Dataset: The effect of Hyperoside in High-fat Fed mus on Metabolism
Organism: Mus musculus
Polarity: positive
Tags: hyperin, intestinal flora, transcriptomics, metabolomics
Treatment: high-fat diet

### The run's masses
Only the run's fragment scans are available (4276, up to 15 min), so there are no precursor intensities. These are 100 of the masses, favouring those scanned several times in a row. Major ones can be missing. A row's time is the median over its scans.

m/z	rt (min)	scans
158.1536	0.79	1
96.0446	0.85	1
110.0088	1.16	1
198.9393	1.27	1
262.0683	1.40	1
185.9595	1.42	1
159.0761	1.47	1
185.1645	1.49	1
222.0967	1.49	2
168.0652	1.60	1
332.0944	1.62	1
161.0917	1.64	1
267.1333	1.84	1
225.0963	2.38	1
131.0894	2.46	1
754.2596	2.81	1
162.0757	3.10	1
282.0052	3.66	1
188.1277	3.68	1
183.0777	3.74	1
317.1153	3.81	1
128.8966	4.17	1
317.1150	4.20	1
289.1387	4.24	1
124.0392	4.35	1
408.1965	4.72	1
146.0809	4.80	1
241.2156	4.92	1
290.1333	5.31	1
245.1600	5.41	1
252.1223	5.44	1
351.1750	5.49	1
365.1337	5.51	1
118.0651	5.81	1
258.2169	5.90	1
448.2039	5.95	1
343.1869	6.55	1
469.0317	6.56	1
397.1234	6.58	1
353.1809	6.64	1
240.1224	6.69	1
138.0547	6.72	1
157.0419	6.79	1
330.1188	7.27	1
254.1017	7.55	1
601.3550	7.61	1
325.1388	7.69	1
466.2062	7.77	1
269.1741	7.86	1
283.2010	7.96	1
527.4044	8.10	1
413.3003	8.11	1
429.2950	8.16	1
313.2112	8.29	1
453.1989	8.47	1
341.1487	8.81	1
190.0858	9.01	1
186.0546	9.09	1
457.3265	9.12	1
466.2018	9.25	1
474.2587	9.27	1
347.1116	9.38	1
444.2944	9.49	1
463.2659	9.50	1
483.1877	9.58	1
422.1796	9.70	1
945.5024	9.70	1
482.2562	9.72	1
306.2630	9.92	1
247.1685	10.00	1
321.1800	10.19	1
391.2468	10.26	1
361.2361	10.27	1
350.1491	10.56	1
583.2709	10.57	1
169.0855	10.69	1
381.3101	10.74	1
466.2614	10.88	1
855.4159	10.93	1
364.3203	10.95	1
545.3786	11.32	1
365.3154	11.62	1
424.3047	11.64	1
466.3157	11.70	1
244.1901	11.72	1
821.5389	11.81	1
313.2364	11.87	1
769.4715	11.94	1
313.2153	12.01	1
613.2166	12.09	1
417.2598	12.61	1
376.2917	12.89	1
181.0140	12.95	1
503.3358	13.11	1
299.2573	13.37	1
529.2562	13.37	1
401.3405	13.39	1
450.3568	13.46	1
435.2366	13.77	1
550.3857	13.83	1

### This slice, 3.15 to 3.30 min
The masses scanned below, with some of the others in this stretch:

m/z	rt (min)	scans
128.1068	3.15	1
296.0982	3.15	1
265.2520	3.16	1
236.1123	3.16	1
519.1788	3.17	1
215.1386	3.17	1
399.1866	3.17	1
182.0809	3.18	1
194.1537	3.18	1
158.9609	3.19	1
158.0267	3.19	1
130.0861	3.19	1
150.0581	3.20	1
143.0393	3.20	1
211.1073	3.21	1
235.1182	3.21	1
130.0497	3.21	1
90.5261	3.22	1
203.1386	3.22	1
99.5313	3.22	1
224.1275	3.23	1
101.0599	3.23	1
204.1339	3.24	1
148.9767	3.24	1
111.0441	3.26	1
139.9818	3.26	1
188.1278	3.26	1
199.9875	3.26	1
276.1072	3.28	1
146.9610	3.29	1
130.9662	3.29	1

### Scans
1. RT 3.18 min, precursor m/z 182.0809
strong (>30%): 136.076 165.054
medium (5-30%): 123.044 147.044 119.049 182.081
Putatively Tyrosine (C9H11NO3, [M+H]+): NC(Cc1ccc(O)cc1)C(=O)O

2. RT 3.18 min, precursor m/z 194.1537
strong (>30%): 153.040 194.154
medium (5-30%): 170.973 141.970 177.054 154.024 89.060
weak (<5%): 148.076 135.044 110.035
Best ion formula, uncertain: C12H20NO+. The call may need more than this one scan.

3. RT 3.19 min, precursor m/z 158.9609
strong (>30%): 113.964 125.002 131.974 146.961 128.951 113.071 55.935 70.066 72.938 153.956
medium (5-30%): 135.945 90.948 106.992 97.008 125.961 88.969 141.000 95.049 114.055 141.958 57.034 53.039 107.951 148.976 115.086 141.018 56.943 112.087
Likely inorganic or metal-containing ion.

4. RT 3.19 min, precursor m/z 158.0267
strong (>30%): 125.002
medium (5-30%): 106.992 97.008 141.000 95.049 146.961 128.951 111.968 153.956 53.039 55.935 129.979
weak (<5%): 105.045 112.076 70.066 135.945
Fragment formulas: 141.000 C6H5O2S+, 95.049 C6H7O+, 53.039 C4H5+. Best ion formula, uncertain: C6H8NO2S+. Much of the strong signal is not assigned to this ion.

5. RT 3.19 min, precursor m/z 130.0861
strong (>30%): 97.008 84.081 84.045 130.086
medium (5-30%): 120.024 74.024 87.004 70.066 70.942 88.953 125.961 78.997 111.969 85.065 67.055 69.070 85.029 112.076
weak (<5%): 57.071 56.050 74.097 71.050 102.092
Assigned product ions: 85.065 C5H9O+, 84.081 C5H10N+, 84.045 C4H6NO+, 74.024 C2H4NO2+, 70.066 C4H8N+, 67.055 C5H7+. The ion is C6H12NO2+.
Chance of each structure for C6H11NO2 [M+H]+:
  Pipecolic acid, O=C(O)C1CCCCN1: 14%
  2-iminohexanoic acid, CCCCC(=N)C(=O)O: 4%
  2-imino-3-methylpentanoic acid, CCC(C)C(=N)C(=O)O: 3%
  not listed: 79%

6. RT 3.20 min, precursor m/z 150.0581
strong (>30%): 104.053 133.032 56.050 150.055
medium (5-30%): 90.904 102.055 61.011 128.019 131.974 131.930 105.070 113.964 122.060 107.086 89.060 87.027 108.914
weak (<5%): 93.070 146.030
Fragment formulas: 133.032 C5H9O2S+, 104.053 C4H10NS+, 102.055 C4H8NO2+, 56.050 C3H6N+. [M+H]+ of C5H11NO2S; a weak lead is Methionine, CSCCC(N)C(=O)O or something close to it. Class: Carboxylic acids and derivatives.
Chance of each structure for C5H11NO2S [M+H]+:
  Methionine, CSCCC(N)C(=O)O: 44%
  not listed: 56%

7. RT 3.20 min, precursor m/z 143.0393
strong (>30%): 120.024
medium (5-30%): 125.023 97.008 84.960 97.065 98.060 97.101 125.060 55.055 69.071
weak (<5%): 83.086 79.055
Fragments with one fitting formula: 98.060 C5H8NO+, 97.065 C6H9O+.

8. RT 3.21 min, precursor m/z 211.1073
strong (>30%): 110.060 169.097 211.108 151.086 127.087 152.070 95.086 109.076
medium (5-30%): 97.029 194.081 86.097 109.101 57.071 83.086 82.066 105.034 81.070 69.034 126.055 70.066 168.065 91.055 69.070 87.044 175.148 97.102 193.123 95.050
Peaks explained: 169.097 C8H13N2O2+, 151.086 C8H11N2O+, 127.087 C6H11N2O+, 110.060 C6H8NO+. The ion is C10H15N2O3+.

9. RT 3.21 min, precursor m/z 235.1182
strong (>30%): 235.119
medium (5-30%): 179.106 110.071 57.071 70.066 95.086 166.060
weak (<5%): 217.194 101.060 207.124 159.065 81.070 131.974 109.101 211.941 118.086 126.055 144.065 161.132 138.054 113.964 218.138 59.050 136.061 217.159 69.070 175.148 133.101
Peaks explained: 166.060 C7H8N3O2+, 110.071 C5H8N3+, 101.060 C5H9O2+, 95.086 C7H11+, 70.066 C4H8N+, 57.071 C4H9+. Best ion formula, uncertain: C11H15N4O2+. Class: Carboxylic acids and derivatives.

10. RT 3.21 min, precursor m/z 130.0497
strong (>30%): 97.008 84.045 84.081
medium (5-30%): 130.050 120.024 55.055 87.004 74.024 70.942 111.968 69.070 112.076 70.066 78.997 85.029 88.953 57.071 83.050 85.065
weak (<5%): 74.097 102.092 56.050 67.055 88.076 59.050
Fragments: 85.029 C4H5O2+, 84.045 C4H6NO+, 74.024 C2H4NO2+, 55.055 C4H7+. The ion is C5H8NO3+.

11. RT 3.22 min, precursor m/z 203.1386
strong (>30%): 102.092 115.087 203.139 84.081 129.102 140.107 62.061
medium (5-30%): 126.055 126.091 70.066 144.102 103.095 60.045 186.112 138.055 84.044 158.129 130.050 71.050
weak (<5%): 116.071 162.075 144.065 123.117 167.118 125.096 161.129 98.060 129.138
Assigned ions: 140.107 C8H14NO+, 129.102 C6H13N2O+, 115.087 C5H11N2O+, 102.092 C5H12NO+, 84.081 C5H10N+, 62.061 C2H8NO+. C9H19N2O3+; most likely C9H18N2O3 as [M+H]+. No structure assigned.

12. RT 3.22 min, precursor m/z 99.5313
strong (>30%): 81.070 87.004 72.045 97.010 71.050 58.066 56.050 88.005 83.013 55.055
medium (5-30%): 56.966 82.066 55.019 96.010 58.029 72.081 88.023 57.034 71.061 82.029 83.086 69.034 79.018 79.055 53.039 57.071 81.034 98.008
No annotation.

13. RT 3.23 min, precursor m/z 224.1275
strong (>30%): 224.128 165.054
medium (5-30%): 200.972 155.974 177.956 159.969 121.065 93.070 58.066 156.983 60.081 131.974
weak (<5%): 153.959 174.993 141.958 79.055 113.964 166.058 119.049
Peaks explained: 165.054 C9H9O3+, 121.065 C8H9O+, 93.070 C7H9+, 79.055 C6H7+, 60.081 C3H10N+, 58.066 C3H8N+. Best ion formula, uncertain: C12H18NO3+.

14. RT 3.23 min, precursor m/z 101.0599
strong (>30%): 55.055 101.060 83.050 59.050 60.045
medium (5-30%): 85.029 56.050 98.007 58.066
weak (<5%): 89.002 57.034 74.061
Assigned ions: 83.050 C5H7O+, 59.050 C3H7O+, 55.055 C4H7+. [M+H]+ of C5H8O2; a weak lead is 5-valerolactone, O=C1CCCCO1 or something close to it.
Chance of each structure for C5H8O2 [M+H]+:
  5-valerolactone, O=C1CCCCO1: 36%
  Gamma-Valerolactone, CC1CCC(=O)O1: 6%
  4-pentenoic acid, C=CCCC(=O)O: 4%
  not listed: 54%

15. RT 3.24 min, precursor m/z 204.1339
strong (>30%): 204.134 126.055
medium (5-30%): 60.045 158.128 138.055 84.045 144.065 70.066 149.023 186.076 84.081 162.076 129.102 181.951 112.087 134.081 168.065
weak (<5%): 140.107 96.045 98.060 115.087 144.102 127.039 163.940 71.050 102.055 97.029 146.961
Fragment formulas: 158.128 C7H16N3O+, 126.055 C6H8NO2+, 84.045 C4H6NO+, 60.045 C2H6NO+. Best ion formula, uncertain: C8H18N3O3+.

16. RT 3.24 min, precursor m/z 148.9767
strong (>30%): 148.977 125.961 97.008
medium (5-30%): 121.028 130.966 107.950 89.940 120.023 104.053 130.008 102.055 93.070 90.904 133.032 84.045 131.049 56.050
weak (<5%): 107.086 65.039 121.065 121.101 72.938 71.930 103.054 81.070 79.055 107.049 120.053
Likely iron adduct ion: FeC2H7NO3+.

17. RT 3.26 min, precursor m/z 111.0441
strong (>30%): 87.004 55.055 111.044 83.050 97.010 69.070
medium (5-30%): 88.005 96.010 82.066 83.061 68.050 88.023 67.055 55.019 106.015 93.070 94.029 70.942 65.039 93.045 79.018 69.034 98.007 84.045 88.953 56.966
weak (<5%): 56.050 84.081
Fragment formulas: 83.050 C5H7O+, 67.055 C5H7+, 55.055 C4H7+, 55.019 C3H3O+. C6H7O2+; most likely C6H6O2 as [M+H]+. No structure assigned.

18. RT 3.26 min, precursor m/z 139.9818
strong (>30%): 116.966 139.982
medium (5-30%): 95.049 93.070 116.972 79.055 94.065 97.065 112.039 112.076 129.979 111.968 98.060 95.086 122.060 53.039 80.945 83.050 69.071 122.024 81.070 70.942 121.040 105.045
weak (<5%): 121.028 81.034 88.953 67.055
Unknown.

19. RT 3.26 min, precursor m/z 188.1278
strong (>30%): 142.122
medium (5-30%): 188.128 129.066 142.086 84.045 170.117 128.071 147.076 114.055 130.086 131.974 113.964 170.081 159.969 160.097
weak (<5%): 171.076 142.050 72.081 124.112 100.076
Assigned product ions: 142.122 C8H16NO+, 142.086 C7H12NO2+. C9H18NO3+; most likely C9H17NO3 as [M+H]+. No structure assigned. Class: Carboxylic acids and derivatives.

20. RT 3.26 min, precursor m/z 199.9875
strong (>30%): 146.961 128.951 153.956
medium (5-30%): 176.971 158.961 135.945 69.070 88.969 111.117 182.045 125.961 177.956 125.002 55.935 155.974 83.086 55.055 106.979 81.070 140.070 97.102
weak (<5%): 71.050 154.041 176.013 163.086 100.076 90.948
Likely inorganic or metal-containing ion.

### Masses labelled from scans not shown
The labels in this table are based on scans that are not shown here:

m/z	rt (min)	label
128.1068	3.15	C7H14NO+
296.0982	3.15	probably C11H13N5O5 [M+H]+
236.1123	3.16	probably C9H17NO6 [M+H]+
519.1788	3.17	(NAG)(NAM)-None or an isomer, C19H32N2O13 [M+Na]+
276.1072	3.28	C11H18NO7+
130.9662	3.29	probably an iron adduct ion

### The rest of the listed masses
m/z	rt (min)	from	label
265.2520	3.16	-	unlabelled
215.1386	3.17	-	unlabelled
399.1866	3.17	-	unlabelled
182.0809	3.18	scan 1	putatively Tyrosine, C9H11NO3 [M+H]+
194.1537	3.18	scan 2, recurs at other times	tentatively C12H20NO+ (perhaps background, or a peak's tail)
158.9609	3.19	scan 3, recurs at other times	probably an inorganic or metal-containing ion (perhaps background, or a peak's tail)
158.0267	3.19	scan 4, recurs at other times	tentatively C6H8NO2S+ (the spectrum may be mixed) (perhaps background, or a peak's tail)
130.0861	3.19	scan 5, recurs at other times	C6H12NO2+ (perhaps background, or a peak's tail)
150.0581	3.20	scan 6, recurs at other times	tentatively Methionine or an isomer, C5H11NO2S [M+H]+ (perhaps background, or a peak's tail)
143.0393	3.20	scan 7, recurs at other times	unlabelled (perhaps background, or a peak's tail)
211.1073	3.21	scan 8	C10H15N2O3+
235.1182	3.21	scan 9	tentatively C11H15N4O2+
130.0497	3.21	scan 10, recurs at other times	probably C5H8NO3+ (perhaps background, or a peak's tail)
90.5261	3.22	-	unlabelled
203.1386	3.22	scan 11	probably C9H18N2O3 [M+H]+
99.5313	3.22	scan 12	unlabelled
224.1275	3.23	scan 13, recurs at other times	tentatively C12H18NO3+ (perhaps background, or a peak's tail)
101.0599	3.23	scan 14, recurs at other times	tentatively 5-valerolactone or an isomer, C5H8O2 [M+H]+ (perhaps background, or a peak's tail)
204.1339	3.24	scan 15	tentatively C8H18N3O3+
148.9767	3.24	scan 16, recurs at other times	probably an iron adduct ion (perhaps background, or a peak's tail)
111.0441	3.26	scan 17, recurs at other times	probably C6H6O2 [M+H]+ (perhaps background, or a peak's tail)
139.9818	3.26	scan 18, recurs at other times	unlabelled (perhaps background, or a peak's tail)
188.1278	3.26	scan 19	probably C9H17NO3 [M+H]+
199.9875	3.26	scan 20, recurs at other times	probably an inorganic or metal-containing ion (perhaps background, or a peak's tail)
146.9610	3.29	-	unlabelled